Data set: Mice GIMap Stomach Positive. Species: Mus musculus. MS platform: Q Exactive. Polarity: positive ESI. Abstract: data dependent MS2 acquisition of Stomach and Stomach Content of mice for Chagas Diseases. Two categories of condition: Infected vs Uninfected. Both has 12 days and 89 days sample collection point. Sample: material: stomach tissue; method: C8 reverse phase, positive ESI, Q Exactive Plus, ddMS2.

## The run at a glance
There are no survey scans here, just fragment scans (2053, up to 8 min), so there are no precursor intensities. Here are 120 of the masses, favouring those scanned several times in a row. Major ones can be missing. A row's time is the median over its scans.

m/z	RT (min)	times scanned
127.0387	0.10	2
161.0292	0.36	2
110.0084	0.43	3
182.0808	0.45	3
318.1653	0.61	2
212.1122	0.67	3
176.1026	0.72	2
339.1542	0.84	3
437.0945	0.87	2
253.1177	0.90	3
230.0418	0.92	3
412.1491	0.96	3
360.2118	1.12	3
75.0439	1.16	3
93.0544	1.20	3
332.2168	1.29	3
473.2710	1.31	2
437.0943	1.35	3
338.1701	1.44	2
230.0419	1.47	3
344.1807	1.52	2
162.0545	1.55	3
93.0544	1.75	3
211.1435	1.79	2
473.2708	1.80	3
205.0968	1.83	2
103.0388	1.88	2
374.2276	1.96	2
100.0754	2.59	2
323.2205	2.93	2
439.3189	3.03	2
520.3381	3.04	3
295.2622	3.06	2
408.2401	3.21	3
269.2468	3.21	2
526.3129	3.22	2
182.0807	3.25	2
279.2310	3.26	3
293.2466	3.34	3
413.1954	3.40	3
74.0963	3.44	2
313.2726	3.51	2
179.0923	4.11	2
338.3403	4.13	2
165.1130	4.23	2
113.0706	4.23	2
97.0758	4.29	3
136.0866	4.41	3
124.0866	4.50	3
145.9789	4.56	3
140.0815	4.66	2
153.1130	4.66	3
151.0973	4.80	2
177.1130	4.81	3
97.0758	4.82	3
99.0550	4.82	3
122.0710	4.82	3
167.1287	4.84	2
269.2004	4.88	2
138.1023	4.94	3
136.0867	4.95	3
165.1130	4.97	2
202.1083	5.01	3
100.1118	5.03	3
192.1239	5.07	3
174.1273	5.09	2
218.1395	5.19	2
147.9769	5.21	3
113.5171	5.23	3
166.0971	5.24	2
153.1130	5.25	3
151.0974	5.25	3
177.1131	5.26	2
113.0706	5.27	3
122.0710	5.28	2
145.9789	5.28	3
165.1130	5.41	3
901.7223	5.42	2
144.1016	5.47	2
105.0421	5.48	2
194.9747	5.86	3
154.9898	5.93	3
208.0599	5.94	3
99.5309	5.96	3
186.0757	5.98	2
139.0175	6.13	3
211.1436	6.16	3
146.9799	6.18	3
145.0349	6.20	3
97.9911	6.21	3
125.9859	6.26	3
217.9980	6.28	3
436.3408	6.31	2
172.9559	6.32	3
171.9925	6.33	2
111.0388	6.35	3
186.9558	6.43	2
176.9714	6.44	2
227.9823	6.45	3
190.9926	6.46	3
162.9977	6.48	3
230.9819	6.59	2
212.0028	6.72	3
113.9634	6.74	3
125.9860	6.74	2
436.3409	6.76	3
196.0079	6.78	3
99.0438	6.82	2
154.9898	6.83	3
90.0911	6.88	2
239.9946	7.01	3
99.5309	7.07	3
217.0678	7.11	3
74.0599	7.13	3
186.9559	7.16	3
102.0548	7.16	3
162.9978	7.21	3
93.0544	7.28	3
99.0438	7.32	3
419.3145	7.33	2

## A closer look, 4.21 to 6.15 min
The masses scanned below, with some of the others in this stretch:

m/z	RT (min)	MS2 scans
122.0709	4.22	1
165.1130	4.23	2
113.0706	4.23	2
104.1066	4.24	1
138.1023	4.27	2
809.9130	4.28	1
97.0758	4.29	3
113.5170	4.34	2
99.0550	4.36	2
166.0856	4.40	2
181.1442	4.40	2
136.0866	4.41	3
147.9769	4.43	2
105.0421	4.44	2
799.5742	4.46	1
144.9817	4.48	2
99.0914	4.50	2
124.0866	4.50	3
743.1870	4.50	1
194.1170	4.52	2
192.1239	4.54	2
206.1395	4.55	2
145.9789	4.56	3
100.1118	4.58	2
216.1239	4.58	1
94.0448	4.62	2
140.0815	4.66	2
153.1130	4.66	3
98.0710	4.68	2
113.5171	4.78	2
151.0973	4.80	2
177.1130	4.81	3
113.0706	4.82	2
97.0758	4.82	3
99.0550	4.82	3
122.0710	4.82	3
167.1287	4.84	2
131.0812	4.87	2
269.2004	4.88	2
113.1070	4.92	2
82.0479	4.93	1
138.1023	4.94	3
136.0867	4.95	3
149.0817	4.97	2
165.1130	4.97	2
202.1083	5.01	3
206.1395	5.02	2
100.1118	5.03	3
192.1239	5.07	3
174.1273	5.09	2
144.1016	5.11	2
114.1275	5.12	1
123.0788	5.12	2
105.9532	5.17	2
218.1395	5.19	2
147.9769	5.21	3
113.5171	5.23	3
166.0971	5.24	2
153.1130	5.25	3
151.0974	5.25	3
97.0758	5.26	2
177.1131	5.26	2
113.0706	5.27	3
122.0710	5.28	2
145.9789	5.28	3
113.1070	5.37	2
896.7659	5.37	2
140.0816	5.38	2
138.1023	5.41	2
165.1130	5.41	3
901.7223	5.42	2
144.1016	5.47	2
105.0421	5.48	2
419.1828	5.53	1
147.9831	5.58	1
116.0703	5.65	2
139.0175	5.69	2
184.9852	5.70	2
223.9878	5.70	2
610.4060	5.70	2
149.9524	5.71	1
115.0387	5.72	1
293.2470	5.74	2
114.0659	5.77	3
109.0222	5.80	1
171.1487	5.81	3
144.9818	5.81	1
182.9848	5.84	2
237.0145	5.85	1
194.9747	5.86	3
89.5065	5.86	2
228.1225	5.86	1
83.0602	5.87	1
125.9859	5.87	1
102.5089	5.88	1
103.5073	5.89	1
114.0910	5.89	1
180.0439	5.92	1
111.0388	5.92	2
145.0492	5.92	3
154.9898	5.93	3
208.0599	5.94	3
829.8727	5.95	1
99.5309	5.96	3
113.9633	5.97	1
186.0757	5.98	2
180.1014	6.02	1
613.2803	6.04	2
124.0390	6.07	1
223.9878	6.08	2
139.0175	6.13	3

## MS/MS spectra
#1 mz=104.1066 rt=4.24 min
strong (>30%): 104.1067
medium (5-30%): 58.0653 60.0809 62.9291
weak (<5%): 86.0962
[M]+ of C5H14NO; probably Choline, C[N+](C)(C)CCO or a near isomer. Likely class: Organonitrogen compounds.
Chance of each structure for C5H14NO [M]+:
Choline, C[N+](C)(C)CCO, p=46%
other, p=54%
Peak assignments:
58.0653 C3H8N+ (loss of C2H6O)
60.0809 C3H10N+ (loss of C2H4O)
86.0962 C5H12N+ (loss of H2O)
104.1067 precursor

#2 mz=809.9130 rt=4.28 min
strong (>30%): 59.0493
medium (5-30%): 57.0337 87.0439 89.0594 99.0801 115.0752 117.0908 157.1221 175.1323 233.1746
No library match. Formula: undetermined. By mass alone: 157.1221 C9H17O2+, 117.0908 C6H13O2+, 115.0752 C6H11O2+, 99.0801 C6H11O+, 89.0594 C4H9O2+, 87.0439 C4H7O2+, 59.0493 C3H7O+, 57.0337 C3H5O+.

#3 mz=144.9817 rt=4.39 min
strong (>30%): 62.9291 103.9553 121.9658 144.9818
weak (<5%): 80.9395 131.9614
Likely inorganic or metal-containing ion.

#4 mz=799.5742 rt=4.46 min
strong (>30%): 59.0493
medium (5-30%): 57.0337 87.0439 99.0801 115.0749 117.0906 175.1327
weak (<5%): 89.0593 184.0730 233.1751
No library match. Formula: undetermined. By mass alone: 117.0906 C6H13O2+, 115.0749 C6H11O2+, 99.0801 C6H11O+, 87.0439 C4H7O2+, 59.0493 C3H7O+, 57.0337 C3H5O+.

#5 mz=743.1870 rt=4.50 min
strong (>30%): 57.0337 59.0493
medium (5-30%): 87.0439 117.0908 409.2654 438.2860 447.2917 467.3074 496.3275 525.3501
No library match. Formula: undetermined. By mass alone: 117.0908 C6H13O2+, 87.0439 C4H7O2+, 59.0493 C3H7O+, 57.0337 C3H5O+.

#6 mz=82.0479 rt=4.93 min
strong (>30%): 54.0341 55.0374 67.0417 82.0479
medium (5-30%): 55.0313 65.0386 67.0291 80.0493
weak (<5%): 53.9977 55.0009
Composition C4H5N2+; not identified further. The selected precursor is its M+1 isotope peak.

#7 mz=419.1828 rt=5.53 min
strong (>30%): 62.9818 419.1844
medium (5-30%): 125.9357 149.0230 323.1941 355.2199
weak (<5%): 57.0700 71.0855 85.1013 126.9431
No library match. Formula: undetermined. By mass alone: 85.1013 C6H13+, 71.0855 C5H11+.

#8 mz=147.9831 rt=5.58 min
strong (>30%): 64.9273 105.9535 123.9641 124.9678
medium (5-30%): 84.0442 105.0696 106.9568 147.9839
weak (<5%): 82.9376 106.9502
Likely inorganic or metal-containing ion.

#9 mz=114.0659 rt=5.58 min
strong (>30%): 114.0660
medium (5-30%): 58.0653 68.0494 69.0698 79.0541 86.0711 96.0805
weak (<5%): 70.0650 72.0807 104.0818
Tentative composition C4H8N3O+.

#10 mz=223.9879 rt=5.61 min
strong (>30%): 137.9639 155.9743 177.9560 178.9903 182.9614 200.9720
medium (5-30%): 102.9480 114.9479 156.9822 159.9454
Likely inorganic or metal-containing ion.

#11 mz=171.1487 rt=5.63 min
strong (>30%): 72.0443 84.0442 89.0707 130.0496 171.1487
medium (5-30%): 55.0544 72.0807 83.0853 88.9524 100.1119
C9H19N2O+; most likely C9H18N2O as [M+H]+. No structure assigned.
Peak assignments:
55.0544 C4H7+
72.0443 C3H6NO+ (loss of C6H13N)
72.0807 C4H10N+ (loss of C5H9NO)
83.0853 C6H11+ (loss of C3H8N2O)
84.0442 C4H6NO+ (loss of C5H13N)
89.0707 C3H9N2O+ (loss of C6H10)
100.1119 C6H14N+ (loss of C3H5NO)
171.1487 precursor

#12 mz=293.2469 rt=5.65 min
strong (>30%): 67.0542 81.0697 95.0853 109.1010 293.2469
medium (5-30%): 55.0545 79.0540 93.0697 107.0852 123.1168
A weak lead: FA 18:3 methyl ester, C19H32O2, [M+H]+.
Peak assignments:
55.0545 C4H7+
67.0542 C5H7+
79.0540 C6H7+
81.0697 C6H9+
93.0697 C7H9+
95.0853 C7H11+
107.0852 C8H11+
109.1010 C8H13+
123.1168 C9H15+
293.2469 precursor

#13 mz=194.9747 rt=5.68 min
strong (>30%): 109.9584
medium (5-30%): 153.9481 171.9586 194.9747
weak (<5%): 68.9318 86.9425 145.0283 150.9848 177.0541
Likely inorganic or metal-containing ion.

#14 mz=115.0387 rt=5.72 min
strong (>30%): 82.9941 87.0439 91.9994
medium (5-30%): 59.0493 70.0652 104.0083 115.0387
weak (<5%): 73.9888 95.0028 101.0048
C5H7O3+; most likely C5H6O3 as [M+H]+. No structure assigned. Much of the strong signal is not assigned to this ion.

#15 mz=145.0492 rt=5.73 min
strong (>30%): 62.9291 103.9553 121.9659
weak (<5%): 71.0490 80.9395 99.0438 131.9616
Tentative composition C6H9O4+. Much of the strong signal is not assigned to this ion.

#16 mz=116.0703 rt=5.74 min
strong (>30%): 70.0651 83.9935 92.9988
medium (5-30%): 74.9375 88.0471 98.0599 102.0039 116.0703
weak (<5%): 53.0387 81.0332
[M+H]+ of C5H9NO2, probably Proline, O=C(O)C1CCCN1.

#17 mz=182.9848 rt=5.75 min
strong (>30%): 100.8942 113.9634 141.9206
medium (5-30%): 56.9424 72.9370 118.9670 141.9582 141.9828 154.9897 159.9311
Likely inorganic or metal-containing ion.

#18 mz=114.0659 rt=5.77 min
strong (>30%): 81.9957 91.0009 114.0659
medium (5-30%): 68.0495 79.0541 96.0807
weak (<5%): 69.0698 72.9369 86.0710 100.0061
Composition C4H8N3O+; not identified further. A better scan would help confirm this.

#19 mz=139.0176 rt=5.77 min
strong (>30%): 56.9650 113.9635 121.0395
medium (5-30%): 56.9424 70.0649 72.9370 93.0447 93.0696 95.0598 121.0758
Reads as calcium adduct ion (CaC4H7N2O+). A better scan would help confirm this.

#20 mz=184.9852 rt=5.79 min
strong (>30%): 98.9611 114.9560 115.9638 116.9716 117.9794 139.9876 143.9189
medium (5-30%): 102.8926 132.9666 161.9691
Likely inorganic or metal-containing ion.

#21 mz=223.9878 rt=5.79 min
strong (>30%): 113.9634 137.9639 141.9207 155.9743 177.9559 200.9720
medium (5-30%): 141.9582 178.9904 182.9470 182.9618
Likely inorganic or metal-containing ion.

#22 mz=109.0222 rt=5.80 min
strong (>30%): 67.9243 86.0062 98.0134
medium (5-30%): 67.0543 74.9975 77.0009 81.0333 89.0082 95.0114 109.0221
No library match. Formula: undetermined.

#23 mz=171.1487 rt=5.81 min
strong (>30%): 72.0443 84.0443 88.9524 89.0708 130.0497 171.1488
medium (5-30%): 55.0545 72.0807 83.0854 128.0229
C9H19N2O+; most likely C9H18N2O as [M+H]+. No structure assigned.
Chance of each structure for C9H18N2O [M+H]+:
3-Cyclohexyl-1,1-dimethylurea, CN(C)C(=O)NC1CCCCC1, p=46%
other, p=54%
Peak assignments:
55.0545 C4H7+
72.0443 C3H6NO+ (loss of C6H13N)
72.0807 C4H10N+ (loss of C5H9NO)
83.0854 C6H11+ (loss of C3H8N2O)
84.0443 C4H6NO+ (loss of C5H13N)
89.0708 C3H9N2O+ (loss of C6H10)
171.1488 precursor

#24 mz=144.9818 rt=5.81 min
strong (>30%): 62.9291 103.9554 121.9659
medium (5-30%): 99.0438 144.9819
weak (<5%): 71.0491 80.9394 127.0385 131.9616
Likely inorganic or metal-containing ion.

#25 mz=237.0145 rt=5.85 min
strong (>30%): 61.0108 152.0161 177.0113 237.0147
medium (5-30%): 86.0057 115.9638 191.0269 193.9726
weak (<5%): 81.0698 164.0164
[M+H]+ of C10H8N2OS2; best candidate, uncertain: 2-(4,5-dihydro-1,3-thiazol-2-yl)-1,3-benzothiazol-6-ol, Oc1ccc2nc(C3=NCCS3)sc2c1. Likely class: Benzothiazoles.
Chance of each structure for C10H8N2OS2 [M+H]+:
2-(4,5-dihydro-1,3-thiazol-2-yl)-1,3-benzothiazol-6-ol, Oc1ccc2nc(C3=NCCS3)sc2c1, p=52%
2-(4,5-dihydro-1,3-thiazol-2-yl)-1,2-benzothiazol-3-one, O=c1c2ccccc2sn1C1=NCCS1, p=4%
2-(4,5-dihydro-1,3-thiazol-2-yl)-1,3-benzothiazol-4-ol, Oc1cccc2sc(C3=NCCS3)nc12, p=4%
other, p=40%
Peak assignments:
61.0108 C2H5S+
86.0057 C3H4NS+
152.0161 C7H6NOS+ (loss of C3H3NS)
164.0164 C8H6NOS+ (loss of C2H3NS)
177.0113 C8H5N2OS+ (loss of C2H4S)
191.0269 C9H7N2OS+ (loss of CH2S)
237.0147 precursor

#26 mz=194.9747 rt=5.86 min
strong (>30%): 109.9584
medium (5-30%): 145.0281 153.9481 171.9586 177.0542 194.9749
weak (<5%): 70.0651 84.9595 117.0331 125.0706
Likely inorganic or metal-containing ion. A better scan would help confirm this.

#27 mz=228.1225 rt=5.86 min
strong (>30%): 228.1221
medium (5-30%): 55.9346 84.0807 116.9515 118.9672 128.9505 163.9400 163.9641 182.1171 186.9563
Tentative composition C11H18NO4+. Another ion of the same compound would help confirm this.

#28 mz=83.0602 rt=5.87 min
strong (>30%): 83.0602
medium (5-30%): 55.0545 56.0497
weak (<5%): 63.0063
C4H7N2+; most likely C4H6N2 as [M+H]+. No structure assigned.

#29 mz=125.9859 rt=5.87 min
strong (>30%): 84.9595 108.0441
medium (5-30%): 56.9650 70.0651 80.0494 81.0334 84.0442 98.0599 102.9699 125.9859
Reads as calcium adduct ion (CaC3H4NO2+).

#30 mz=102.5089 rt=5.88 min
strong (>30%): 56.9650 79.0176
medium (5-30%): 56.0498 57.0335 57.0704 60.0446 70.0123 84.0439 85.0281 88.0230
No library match. Formula: undetermined.

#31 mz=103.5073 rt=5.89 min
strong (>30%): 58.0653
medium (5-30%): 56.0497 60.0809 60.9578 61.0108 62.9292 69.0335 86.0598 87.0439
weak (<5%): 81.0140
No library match. Formula: undetermined.

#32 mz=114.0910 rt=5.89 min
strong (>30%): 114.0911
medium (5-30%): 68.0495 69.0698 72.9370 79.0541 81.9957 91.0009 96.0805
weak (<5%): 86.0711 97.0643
Composition C6H12NO+; not identified further.
Chance of each structure:
Caprolactam, OC1=NCCCCC1 as [M+H]+, p=40%
Aminocaproic acid, NCCCCCC(=O)O as [M+H-H2O]+, p=5%
Leucine, CC(C)CC(N)C(=O)O as [M+H-H2O]+, p=3%
other, p=52%
Peak assignments:
68.0495 C4H6N+ (loss of C2H6O)
69.0698 C5H9+ (loss of CH3NO)
79.0541 C6H7+ (loss of H2O + NH3)
96.0805 C6H10N+ (loss of H2O)
97.0643 C6H9O+ (loss of NH3)
114.0911 precursor

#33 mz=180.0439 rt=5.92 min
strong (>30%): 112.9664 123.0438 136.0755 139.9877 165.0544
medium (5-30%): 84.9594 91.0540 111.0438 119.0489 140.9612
Reads as calcium adduct ion (CaC6H10N3O+). A better scan would help confirm this.

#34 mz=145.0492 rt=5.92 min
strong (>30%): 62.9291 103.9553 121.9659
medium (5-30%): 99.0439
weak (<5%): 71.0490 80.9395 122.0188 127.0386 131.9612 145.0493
Composition C6H9O4+; not identified further. Much of the strong signal is not assigned to this ion.

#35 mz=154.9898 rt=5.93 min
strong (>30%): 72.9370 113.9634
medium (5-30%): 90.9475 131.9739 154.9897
Likely inorganic or metal-containing ion.

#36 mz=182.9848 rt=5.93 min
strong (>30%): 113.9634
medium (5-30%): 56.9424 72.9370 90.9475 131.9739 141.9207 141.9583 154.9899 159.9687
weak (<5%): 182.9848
Likely inorganic or metal-containing ion.

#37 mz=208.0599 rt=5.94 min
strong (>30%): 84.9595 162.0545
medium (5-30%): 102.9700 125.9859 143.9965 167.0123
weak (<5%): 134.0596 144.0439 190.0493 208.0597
C10H10NO4+; most likely C10H9NO4 as [M+H]+. No structure assigned. Much of the strong signal is not assigned to this ion.

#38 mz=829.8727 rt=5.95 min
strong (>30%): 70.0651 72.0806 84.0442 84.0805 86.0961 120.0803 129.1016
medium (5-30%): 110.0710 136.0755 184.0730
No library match. Formula: undetermined. By mass alone: 136.0755 C8H10NO+, 129.1016 C6H13N2O+, 120.0803 C8H10N+, 110.0710 C5H8N3+, 86.0961 C5H12N+, 84.0805 C5H10N+, 84.0442 C4H6NO+, 72.0806 C4H10N+, 70.0651 C4H8N+. Often a marker: 136.0755 (tyrosine immonium), 120.0803 (phenylalanine immonium), 110.0710 (histidine immonium); isomers are possible.

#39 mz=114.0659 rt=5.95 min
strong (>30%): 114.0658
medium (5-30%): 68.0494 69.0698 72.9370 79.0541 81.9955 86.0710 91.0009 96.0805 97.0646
Composition C4H8N3O+; not identified further. A better scan would help confirm this.

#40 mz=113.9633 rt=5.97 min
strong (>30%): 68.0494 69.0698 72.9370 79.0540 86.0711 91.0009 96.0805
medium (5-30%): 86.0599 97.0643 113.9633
Reads as iron adduct ion (FeC2H4NO+).

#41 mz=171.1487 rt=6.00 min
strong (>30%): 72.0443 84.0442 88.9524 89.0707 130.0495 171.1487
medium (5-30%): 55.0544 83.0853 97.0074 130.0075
[M+H]+ of C9H18N2O; best candidate, uncertain: 3-Cyclohexyl-1,1-dimethylurea, CN(C)C(=O)NC1CCCCC1. A better scan would help confirm this.
Chance of each structure for C9H18N2O [M+H]+:
3-Cyclohexyl-1,1-dimethylurea, CN(C)C(=O)NC1CCCCC1, p=52%
other, p=48%
Peak assignments:
55.0544 C4H7+
72.0443 C3H6NO+ (loss of C6H13N)
83.0853 C6H11+ (loss of C3H8N2O)
84.0442 C4H6NO+ (loss of C5H13N)
89.0707 C3H9N2O+ (loss of C6H10)
171.1487 precursor

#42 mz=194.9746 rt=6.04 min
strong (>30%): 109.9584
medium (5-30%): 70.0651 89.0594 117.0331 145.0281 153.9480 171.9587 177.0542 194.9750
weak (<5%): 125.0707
Likely inorganic or metal-containing ion. A better scan would help confirm this.

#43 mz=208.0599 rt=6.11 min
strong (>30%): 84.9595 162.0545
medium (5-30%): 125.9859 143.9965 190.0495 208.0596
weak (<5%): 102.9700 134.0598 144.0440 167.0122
C10H10NO4+; most likely C10H9NO4 as [M+H]+. No structure assigned. Likely class: Indoles and derivatives.
Chance of each structure for C10H9NO4 [M+H]+:
2-(6-hydroxy-2-oxo-1,3-dihydroindol-3-yl)acetic acid, O=C(O)CC1C(=O)Nc2cc(O)ccc21, p=9%
2-(7-hydroxy-2-oxo-1,3-dihydroindol-3-yl)acetic acid, O=C(O)CC1C(=O)Nc2c(O)cccc21, p=6%
2-(5-hydroxy-2-oxo-1,3-dihydroindol-3-yl)acetic acid, O=C(O)CC1C(=O)Nc2ccc(O)cc21 (in silico), p=4%
2-(5,6-dihydroxy-1H-indol-3-yl)acetic acid, O=C(O)Cc1c[nH]c2cc(O)c(O)cc12, p=3%
other, p=78%
Peak assignments:
134.0598 C8H8NO+ (loss of C2H2O3)
162.0545 C9H8NO2+ (loss of CH2O2)
190.0495 C10H8NO3+ (loss of H2O)
208.0596 precursor

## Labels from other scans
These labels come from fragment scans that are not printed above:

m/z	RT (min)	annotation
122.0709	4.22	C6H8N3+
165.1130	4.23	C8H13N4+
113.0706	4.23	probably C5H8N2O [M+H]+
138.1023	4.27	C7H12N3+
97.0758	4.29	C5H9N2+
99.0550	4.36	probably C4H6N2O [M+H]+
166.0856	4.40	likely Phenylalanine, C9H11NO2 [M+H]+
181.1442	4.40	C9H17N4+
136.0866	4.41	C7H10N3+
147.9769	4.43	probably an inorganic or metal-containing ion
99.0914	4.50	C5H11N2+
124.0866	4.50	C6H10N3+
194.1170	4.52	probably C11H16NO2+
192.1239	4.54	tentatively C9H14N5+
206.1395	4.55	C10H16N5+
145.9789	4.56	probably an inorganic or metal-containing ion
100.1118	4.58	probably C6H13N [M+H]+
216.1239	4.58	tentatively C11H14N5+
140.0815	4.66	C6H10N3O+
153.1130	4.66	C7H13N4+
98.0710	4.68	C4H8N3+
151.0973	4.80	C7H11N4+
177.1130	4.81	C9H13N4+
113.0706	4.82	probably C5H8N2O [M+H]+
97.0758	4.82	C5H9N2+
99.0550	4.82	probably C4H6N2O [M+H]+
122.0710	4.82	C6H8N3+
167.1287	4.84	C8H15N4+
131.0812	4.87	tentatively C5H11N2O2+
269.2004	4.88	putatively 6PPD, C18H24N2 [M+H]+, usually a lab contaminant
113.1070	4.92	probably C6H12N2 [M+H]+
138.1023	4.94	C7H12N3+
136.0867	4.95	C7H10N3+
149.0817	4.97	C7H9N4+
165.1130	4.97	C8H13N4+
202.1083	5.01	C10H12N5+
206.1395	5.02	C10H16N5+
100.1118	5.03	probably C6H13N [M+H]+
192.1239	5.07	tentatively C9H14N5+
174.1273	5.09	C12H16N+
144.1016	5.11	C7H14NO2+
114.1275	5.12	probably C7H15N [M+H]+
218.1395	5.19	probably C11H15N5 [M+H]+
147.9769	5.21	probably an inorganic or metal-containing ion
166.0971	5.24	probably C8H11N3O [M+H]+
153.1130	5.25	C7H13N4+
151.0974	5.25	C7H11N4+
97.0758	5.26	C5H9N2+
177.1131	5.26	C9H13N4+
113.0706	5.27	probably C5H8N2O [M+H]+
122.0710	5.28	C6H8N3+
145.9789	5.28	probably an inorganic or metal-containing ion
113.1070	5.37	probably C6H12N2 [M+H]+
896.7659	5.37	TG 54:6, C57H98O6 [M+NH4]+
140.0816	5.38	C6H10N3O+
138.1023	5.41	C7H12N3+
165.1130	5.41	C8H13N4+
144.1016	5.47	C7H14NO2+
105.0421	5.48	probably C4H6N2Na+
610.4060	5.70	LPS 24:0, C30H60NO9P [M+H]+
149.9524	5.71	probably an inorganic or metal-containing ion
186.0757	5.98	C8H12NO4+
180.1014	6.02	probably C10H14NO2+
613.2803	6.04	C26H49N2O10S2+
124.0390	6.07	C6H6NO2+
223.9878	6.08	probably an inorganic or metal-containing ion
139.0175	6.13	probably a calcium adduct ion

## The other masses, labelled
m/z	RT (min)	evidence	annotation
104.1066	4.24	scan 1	likely Choline or an isomer, C5H14NO [M]+
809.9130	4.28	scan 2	unknown
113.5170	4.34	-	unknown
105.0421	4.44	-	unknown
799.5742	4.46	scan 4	unknown
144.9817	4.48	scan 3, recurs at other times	probably an inorganic or metal-containing ion (perhaps background, or a peak's tail)
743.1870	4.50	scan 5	unknown
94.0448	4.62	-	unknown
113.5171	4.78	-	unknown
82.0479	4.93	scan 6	perhaps an isotope peak of C4H5N2+
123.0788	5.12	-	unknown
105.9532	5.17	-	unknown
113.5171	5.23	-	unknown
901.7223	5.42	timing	probably [M+Na]+ of the molecule that gives 896.7659 (TG 54:6)
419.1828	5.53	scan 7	unknown
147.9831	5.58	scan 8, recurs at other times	probably an inorganic or metal-containing ion (perhaps background, or a peak's tail)
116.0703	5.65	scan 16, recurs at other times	likely Proline, C5H9NO2 [M+H]+ (perhaps background, or a peak's tail)
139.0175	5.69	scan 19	probably a calcium adduct ion
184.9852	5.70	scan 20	probably an inorganic or metal-containing ion
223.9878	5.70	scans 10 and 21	probably an inorganic or metal-containing ion
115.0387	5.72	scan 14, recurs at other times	probably C5H6O3 [M+H]+ (the spectrum may be mixed) (perhaps background, or a peak's tail)
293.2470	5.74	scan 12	tentatively FA 18:3 methyl ester, C19H32O2 [M+H]+
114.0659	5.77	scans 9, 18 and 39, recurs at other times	tentatively C4H8N3O+ (perhaps background, or a peak's tail)
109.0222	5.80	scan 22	unknown
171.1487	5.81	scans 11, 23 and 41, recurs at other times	tentatively 3-Cyclohexyl-1,1-dimethylurea, C9H18N2O [M+H]+ (perhaps background, or a peak's tail)
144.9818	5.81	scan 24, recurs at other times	probably an inorganic or metal-containing ion (perhaps background, or a peak's tail)
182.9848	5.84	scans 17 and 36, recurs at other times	probably an inorganic or metal-containing ion (perhaps background, or a peak's tail)
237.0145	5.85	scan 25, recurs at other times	tentatively 2-(4,5-dihydro-1,3-thiazol-2-yl)-1,3-benzothiazol-6-ol, C10H8N2OS2 [M+H]+ (perhaps background, or a peak's tail)
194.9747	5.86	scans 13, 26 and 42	probably an inorganic or metal-containing ion
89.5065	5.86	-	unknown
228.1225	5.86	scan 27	tentatively C11H18NO4+
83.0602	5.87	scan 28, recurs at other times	probably C4H6N2 [M+H]+ (perhaps background, or a peak's tail)
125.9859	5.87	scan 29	probably a calcium adduct ion
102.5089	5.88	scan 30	unknown
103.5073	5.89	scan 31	unknown
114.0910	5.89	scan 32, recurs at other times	C6H12NO+ (perhaps background, or a peak's tail)
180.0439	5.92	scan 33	probably a calcium adduct ion
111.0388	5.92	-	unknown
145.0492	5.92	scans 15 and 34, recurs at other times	tentatively C6H9O4+ (the spectrum may be mixed) (perhaps background, or a peak's tail)
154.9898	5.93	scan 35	probably an inorganic or metal-containing ion
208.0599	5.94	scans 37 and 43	probably C10H9NO4 [M+H]+ (the spectrum may be mixed)
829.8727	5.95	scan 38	unknown
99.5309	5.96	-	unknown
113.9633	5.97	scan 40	probably an iron adduct ion

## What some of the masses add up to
- At 5.37 min, 2 masses probably come from one molecule, TG 54:6 (C57H98O6): 896.7659 [M+NH4]+ and 901.7223 [M+Na]+.